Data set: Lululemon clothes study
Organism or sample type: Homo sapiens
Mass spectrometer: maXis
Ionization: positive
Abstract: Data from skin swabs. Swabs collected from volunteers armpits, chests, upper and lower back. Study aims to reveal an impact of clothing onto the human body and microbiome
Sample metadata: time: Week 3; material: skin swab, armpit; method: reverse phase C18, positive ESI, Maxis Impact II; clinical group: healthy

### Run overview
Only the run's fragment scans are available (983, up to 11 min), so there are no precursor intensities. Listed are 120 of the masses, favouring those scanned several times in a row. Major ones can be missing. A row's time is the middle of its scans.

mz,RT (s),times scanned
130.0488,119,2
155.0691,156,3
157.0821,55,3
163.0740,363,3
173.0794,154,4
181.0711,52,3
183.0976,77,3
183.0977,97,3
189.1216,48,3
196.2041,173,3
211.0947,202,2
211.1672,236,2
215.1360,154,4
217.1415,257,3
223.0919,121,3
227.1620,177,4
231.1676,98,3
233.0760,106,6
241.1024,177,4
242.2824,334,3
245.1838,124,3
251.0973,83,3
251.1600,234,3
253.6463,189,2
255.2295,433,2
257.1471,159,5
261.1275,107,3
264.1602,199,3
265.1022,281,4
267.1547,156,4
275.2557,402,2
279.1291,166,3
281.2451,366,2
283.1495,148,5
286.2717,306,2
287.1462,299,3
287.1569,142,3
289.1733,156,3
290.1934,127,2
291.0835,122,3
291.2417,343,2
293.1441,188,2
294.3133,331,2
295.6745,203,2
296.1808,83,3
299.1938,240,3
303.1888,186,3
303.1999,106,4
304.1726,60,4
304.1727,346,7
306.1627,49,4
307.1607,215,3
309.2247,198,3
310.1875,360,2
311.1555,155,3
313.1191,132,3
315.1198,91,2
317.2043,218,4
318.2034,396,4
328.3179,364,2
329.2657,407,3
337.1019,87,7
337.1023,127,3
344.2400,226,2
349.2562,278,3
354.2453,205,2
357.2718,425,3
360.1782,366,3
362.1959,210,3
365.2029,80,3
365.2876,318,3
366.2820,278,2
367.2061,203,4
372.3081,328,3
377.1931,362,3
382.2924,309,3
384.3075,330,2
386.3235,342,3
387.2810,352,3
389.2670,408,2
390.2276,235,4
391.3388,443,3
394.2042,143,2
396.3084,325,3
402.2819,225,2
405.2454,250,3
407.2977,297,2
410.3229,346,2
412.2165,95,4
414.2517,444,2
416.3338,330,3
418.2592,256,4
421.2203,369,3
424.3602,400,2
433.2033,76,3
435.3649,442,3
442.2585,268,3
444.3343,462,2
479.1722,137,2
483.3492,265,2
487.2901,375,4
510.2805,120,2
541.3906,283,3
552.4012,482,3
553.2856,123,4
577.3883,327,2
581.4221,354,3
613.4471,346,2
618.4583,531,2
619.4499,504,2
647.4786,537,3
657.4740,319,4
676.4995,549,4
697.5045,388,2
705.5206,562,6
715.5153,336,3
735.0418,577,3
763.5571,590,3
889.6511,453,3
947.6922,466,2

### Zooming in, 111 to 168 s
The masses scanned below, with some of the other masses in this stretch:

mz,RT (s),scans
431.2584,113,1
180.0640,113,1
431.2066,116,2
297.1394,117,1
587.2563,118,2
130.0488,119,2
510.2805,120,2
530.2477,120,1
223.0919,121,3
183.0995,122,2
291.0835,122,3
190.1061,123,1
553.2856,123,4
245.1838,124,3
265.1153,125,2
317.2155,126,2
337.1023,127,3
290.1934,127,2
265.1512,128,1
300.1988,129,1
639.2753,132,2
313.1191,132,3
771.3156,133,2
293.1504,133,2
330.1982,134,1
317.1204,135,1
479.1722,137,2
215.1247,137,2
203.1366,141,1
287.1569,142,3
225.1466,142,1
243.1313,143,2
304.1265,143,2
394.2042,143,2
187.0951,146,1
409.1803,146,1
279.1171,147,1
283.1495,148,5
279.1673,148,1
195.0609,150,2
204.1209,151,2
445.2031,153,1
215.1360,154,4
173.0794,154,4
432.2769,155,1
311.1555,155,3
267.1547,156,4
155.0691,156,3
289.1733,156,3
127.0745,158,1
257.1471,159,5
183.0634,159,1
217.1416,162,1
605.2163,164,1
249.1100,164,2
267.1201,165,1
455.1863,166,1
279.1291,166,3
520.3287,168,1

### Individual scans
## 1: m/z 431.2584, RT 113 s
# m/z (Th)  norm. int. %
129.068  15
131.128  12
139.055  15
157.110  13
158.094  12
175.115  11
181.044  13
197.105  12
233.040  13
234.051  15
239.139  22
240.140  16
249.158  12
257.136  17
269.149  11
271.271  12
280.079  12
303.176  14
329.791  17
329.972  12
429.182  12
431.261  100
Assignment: By mass alone: 131.128 C5H15N4+.

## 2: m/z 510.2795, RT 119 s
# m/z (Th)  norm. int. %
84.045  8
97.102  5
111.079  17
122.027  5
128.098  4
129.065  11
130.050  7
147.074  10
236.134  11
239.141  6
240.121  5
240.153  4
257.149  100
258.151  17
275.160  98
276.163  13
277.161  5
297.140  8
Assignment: By mass alone: 97.102 C7H13+, 84.045 C4H6NO+.

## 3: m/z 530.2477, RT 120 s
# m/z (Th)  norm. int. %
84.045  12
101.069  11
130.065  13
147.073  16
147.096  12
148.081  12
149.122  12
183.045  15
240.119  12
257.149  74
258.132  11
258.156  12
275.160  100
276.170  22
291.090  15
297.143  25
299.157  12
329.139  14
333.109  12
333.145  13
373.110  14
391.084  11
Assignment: By mass alone: 101.069 C4H9N2O+, 84.045 C4H6NO+.

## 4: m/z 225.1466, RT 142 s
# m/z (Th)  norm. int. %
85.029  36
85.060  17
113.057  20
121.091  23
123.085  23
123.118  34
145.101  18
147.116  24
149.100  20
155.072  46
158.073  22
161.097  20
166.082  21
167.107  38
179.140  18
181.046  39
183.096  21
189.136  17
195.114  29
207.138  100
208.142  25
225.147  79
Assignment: The ion is C13H21O3+. This scan alone may not settle the call.

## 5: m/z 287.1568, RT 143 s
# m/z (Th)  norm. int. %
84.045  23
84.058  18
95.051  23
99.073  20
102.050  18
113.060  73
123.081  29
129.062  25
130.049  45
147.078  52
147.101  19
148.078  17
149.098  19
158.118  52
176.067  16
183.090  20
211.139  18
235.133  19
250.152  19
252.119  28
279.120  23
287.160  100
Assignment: Likely formula C13H22N2O5 ([M+H]+, ion C13H23N2O5+). This scan alone may not settle the call.
Peaks: 84.045 = C4H6NO+; 113.060 = C6H9O2+; 123.081 = C8H11O+; 130.049 = C5H8NO3+; 147.078 = C5H11N2O3+; 147.101 = C7H15O3+; 149.098 = C10H13O+; 158.118 = C8H16NO2+; 183.090 = C12H11N2+; 287.160 = C13H23N2O5+ precursor

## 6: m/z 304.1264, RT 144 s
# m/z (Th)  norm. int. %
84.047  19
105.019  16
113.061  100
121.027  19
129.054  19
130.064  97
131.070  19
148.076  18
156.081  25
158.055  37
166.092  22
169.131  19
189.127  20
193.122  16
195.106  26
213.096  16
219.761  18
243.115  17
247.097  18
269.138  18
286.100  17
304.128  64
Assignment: [M+H]+ of C15H17N3O4; best candidate, uncertain: indol-3-ylacetylglutamine, NC(=O)CCC(NC(=O)Cc1c[nH]c2ccccc12)C(=O)O. This scan alone may not settle the call.
Possible structures for C15H17N3O4 [M+H]+ (probability): 0.54 indol-3-ylacetylglutamine, NC(=O)CCC(NC(=O)Cc1c[nH]c2ccccc12)C(=O)O; 0.05 NC(=O)CCC(NC(=O)Cc1cc2ccccc2[nH]1)C(=O)O; 0.41 something else
Peaks: 105.019 = C3H5O4+; 113.061 = C6H9O2+; 121.027 = C7H5O2+; 129.054 = C6H9O3+; 130.064 = C9H8N+; 148.076 = C9H10NO+; 156.081 = C11H10N+; 158.055 = C5H8N3O3+; 189.127 = C13H17O+; 193.122 = C12H17O2+; 243.115 = C14H15N2O2+ loss of CH3NO2; 247.097 = C14H15O4+ loss of CH3N3; 304.128 = C15H18N3O4+ precursor

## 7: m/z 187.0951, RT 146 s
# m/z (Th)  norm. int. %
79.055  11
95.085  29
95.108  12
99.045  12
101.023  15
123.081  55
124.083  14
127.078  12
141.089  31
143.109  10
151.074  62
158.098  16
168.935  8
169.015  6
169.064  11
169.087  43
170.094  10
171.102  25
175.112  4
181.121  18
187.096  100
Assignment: Likely formula C9H14O4 ([M+H]+, ion C9H15O4+).
Peaks: 79.055 = C6H7+; 95.085 = C7H11+ loss of C2H4O4; 99.045 = C5H7O2+ loss of C4H8O2; 101.023 = C4H5O3+ loss of C5H10O; 123.081 = C8H11O+ loss of CH2O2 + H2O; 151.074 = C9H11O2+ loss of 2 H2O; 169.087 = C9H13O3+ loss of H2O; 187.096 = C9H15O4+ precursor

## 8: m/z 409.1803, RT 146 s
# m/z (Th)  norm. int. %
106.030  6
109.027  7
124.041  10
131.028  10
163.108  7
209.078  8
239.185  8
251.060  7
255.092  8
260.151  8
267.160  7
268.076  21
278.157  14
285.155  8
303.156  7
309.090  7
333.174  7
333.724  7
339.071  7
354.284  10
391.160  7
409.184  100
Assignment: Best ion formula, uncertain: C19H30NaO8+. This ion alone may not settle the call.

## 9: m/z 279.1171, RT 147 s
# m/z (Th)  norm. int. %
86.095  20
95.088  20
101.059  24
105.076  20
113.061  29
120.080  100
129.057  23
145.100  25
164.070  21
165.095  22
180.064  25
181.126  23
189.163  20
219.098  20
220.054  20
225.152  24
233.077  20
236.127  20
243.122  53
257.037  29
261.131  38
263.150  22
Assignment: Neutral losses: C2H6O to 233.077, C2H4O2 to 219.098. By mass alone: 113.061 C6H9O2+, 86.095 C5H12N+.

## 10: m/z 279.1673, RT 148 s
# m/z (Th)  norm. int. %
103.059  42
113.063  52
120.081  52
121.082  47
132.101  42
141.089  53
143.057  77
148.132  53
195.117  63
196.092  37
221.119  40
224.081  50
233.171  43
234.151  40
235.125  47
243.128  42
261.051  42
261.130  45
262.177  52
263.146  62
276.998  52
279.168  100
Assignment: Best ion formula, uncertain: C15H23N2O3+. This scan alone may not settle the call. Some main peaks are unassigned, so the spectrum may be mixed.

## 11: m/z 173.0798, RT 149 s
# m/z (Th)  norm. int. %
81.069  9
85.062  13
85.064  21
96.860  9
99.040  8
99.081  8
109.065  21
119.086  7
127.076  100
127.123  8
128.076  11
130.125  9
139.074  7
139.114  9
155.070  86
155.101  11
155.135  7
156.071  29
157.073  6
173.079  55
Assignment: Likely formula C8H12O4 ([M+H]+, ion C8H13O4+). This scan alone may not settle the call.
Peaks: 81.069 = C6H9+ loss of C2H4O4; 85.064 = C5H9O+ loss of C3H4O3; 99.081 = C6H11O+ loss of C2H2O3; 109.065 = C7H9O+ loss of CH2O2 + H2O; 127.076 = C7H11O2+ loss of CH2O2; 155.070 = C8H11O3+ loss of H2O; 173.079 = C8H13O4+ precursor

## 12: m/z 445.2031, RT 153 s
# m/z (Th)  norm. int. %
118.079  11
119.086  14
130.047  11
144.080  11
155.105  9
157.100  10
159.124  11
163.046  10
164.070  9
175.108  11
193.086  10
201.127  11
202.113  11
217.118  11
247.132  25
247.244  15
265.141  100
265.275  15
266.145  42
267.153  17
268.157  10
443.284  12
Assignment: Likely formula C21H32O10 ([M+H]+, ion C21H33O10+). This scan alone may not settle the call.
Possible structures for C21H32O10 [M+H]+ (probability): 0.42 dihydrophaseic acid 4-O-glucoside, CC(C=CC1(O)C2(C)COC1(C)CC(OC1OC(CO)C(O)C(O)C1O)C2)=CC(=O)O; 0.58 something else
Peaks: 119.086 = C9H11+; 157.100 = C12H13+; 193.086 = C11H13O3+; 201.127 = C14H17O+; 247.132 = C15H19O3+; 265.141 = C15H21O4+

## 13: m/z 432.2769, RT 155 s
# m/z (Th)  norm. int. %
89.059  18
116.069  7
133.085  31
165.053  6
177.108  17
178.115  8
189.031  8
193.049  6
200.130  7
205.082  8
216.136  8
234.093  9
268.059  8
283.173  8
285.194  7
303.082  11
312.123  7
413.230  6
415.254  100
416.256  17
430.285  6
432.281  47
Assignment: [M+NH4]+ of C18H38O10, probably Nonaethylene glycol, OCCOCCOCCOCCOCCOCCOCCOCCOCCO. Class: Organooxygen compounds. This scan alone may not settle the call.
Possible structures for C18H38O10 [M+NH4]+ (probability): 0.78 Nonaethylene glycol, OCCOCCOCCOCCOCCOCCOCCOCCOCCO; 0.22 something else
Peaks: 89.059 = C4H9O2+ from *CCOCCO; 133.085 = C6H13O3+ from *CCOCCOCCO; 165.053 = C9H9O3+; 193.049 = C10H9O4+; 200.130 = C10H18NO3+; 283.173 = C12H27O7+ from *OCCOCCOCCOCCOCCOCCO; 415.254 = C18H39O10+ loss of NH3; 432.281 = C18H42NO10+ precursor

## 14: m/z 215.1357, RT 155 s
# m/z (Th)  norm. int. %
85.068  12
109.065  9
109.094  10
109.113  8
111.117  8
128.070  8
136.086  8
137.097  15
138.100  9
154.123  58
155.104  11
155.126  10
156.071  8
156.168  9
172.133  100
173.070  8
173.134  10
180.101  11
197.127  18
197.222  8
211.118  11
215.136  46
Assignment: Neutral losses: H2O to 197.127, H2O + NH3 to 180.101.

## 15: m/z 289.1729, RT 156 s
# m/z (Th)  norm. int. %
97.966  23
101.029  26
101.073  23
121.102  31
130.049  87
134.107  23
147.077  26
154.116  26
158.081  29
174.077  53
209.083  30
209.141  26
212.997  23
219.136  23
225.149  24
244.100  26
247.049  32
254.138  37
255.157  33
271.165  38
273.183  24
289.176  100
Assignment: The ion is C13H25N2O5+. This scan alone may not settle the call.

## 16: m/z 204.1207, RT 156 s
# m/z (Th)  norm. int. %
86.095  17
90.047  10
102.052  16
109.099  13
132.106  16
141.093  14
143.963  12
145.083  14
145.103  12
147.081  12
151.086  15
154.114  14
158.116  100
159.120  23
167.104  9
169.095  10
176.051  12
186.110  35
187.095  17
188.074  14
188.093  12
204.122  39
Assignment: Comes out with scan 7, and together they fit one molecule, C9H14O4, as [M+H]+ there and [M+NH4]+ here. That would make the ion C9H18NO4+.

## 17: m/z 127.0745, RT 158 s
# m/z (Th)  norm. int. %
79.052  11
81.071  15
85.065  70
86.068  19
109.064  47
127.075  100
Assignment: Likely formula C7H10O2 ([M+H]+, ion C7H11O2+).
Possible structures for C7H10O2 [M+H]+ (probability): 0.09 4-methyl-2-oxabicyclo[2.2.1]heptan-3-one, CC12CCC(C1)OC2=O; 0.07 5,5-dimethyl-3-methylenedihydrofuran-2-one, C=C1CC(C)(C)OC1=O; 0.06 4-ethenyl-3-methyloxolan-2-one, C=CC1COC(=O)C1C; 0.78 something else
Peaks: 81.071 = C6H9+ loss of CH2O2; 85.065 = C5H9O+ loss of C2H2O; 109.064 = C7H9O+ loss of H2O; 127.075 = C7H11O2+ precursor

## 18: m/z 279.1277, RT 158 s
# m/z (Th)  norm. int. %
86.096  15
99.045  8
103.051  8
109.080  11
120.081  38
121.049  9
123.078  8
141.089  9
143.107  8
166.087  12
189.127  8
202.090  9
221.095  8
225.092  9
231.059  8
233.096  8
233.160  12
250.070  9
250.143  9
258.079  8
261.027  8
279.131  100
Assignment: Best ion formula, uncertain: C12H20N2NaO4+. This ion alone may not settle the call.

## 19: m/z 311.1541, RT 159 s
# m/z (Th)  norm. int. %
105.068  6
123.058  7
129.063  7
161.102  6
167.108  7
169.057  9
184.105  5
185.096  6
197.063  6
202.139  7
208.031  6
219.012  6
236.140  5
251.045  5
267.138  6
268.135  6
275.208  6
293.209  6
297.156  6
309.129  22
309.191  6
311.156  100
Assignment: Best ion formula, uncertain: C13H24N2NaO5+. This ion alone may not settle the call.

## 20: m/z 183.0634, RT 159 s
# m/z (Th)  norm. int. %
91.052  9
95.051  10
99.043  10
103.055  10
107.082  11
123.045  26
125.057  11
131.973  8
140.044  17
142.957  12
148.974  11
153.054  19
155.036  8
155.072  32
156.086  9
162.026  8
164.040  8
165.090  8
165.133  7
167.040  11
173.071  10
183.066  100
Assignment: The ion is C9H11O4+. This scan alone may not settle the call.

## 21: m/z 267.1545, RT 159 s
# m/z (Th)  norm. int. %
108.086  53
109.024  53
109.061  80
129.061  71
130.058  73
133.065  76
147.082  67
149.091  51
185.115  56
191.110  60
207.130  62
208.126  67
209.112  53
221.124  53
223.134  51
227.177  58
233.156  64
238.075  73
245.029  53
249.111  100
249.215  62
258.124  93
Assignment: Best ion formula, uncertain: C13H24NaO4+. This scan alone may not settle the call. Some main peaks are unassigned, so the spectrum may be mixed.

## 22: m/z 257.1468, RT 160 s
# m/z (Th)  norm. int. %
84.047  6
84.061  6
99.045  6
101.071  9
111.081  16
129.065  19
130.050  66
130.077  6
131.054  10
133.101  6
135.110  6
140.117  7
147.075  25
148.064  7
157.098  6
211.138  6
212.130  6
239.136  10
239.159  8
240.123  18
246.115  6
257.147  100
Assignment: Best ion formula, uncertain: C12H21N2O4+. Class: Carboxylic acids and derivatives.
Peaks: 99.045 = C5H7O2+; 101.071 = C4H9N2O+; 111.081 = C7H11O+; 129.065 = C5H9N2O2+; 130.050 = C5H8NO3+; 133.101 = C10H13+; 147.075 = C5H11N2O3+; 157.098 = C7H13N2O2+; 212.130 = C11H18NO3+ loss of CH3NO; 239.136 = C12H19N2O3+ loss of H2O; 240.123 = C12H18NO4+ loss of NH3; 257.147 = C12H21N2O4+ precursor

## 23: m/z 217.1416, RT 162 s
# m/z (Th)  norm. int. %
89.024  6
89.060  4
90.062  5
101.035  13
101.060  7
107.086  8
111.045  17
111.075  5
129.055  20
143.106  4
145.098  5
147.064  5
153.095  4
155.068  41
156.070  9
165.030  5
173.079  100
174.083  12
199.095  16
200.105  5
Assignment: Best ion formula, uncertain: C11H21O4+. This spectrum alone may not be enough to confirm it.

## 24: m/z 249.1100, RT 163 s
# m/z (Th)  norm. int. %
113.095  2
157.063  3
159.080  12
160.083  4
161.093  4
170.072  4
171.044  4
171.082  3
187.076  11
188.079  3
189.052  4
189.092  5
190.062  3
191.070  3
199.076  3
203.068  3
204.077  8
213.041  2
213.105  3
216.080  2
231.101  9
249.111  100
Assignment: Best ion formula, uncertain: C14H17O4+.
Peaks: 113.095 = C7H13O+; 157.063 = C11H9O+ loss of C3H8O3; 159.080 = C11H11O+ loss of C3H6O3; 171.044 = C11H7O2+; 171.082 = C12H11O+ loss of C2H6O3; 187.076 = C12H11O2+ loss of C2H6O2; 189.092 = C12H13O2+ loss of C2H4O2; 191.070 = C11H11O3+ loss of C3H6O; 199.076 = C13H11O2+; 231.101 = C14H15O3+ loss of H2O; 249.111 = C14H17O4+ precursor

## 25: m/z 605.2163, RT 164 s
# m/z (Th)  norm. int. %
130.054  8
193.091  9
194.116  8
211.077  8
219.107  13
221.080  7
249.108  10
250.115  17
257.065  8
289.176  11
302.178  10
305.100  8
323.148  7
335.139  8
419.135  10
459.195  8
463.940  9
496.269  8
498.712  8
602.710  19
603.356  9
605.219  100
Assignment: Best ion formula, uncertain: C28H38NaO13+. This scan alone may not settle the call.
Peaks: 211.077 = C14H11O2+; 249.108 = C12H18NaO4+; 289.176 = C16H26NaO3+; 459.195 = C23H32NaO8+

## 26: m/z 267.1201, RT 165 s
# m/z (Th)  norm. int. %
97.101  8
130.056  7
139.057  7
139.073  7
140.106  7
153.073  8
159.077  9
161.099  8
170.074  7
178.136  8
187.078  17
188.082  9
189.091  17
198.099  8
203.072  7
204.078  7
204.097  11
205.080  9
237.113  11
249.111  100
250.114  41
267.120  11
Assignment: Best ion formula, uncertain: C14H19O5+. This scan alone may not settle the call.
Peaks: 97.101 = C7H13+; 187.078 = C12H11O2+; 189.091 = C12H13O2+ loss of C2H6O3; 203.072 = C12H11O3+; 237.113 = C13H17O4+ loss of CH2O; 249.111 = C14H17O4+ loss of H2O; 267.120 = C14H19O5+ precursor

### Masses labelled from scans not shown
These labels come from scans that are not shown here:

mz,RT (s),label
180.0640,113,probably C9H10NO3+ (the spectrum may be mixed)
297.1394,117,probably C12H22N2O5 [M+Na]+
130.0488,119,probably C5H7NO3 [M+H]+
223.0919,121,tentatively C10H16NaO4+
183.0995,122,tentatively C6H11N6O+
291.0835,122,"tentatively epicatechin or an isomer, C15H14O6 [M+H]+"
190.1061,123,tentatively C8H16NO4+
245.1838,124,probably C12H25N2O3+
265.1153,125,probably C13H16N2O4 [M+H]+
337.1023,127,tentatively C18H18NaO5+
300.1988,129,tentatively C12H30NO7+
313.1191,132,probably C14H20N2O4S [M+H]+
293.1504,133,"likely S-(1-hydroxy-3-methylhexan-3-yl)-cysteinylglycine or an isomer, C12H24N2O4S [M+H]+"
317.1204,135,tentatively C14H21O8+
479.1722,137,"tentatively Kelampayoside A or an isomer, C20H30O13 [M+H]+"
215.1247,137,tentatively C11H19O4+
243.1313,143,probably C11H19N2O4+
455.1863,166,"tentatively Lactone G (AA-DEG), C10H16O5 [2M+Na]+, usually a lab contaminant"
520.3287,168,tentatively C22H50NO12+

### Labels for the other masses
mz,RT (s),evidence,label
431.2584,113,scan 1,unlabelled
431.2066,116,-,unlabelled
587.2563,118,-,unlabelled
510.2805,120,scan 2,unlabelled
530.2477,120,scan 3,unlabelled
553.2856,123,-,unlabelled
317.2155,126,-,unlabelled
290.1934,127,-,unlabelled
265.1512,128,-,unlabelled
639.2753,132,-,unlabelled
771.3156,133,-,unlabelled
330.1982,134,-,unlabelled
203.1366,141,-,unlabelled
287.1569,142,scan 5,probably C13H22N2O5 [M+H]+
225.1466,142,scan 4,probably C13H21O3+
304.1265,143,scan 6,"tentatively indol-3-ylacetylglutamine, C15H17N3O4 [M+H]+"
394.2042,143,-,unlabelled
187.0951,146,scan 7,probably C9H14O4 [M+H]+
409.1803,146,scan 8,tentatively C19H30NaO8+
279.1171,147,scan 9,unlabelled
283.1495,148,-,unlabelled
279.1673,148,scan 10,tentatively C15H23N2O3+ (the spectrum may be mixed)
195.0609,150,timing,probably [M+Na]+ of the molecule that gives 173.0794 (C8H12O4)
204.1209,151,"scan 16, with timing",probably [M+NH4]+ of the molecule that gives 187.0951 (C9H14O4)
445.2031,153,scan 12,probably C21H32O10 [M+H]+
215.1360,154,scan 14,unlabelled
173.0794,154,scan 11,probably C8H12O4 [M+H]+
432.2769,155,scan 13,"likely Nonaethylene glycol, C18H38O10 [M+NH4]+, usually a lab contaminant"
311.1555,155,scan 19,tentatively C13H24N2NaO5+
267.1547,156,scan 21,tentatively C13H24NaO4+ (the spectrum may be mixed)
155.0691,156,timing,probably [M+H-H2O]+ of the molecule that gives 173.0794 (C8H12O4)
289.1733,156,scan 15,probably C13H25N2O5+
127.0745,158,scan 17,probably C7H10O2 [M+H]+
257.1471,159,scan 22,tentatively C12H21N2O4+
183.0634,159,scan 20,probably C9H11O4+
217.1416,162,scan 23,tentatively C11H21O4+
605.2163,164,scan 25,tentatively C28H38NaO13+
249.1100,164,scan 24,tentatively C14H17O4+
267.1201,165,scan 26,tentatively C14H19O5+
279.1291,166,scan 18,tentatively C12H20N2NaO4+

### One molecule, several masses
- At 146 s, 2 masses probably come from one molecule, C9H14O4: 187.0951 [M+H]+ and 204.1209 [M+NH4]+.
- At 154 s, 3 masses probably come from one molecule, C8H12O4: 173.0794 [M+H]+, 195.0609 [M+Na]+ and 155.0691 [M+H-H2O]+.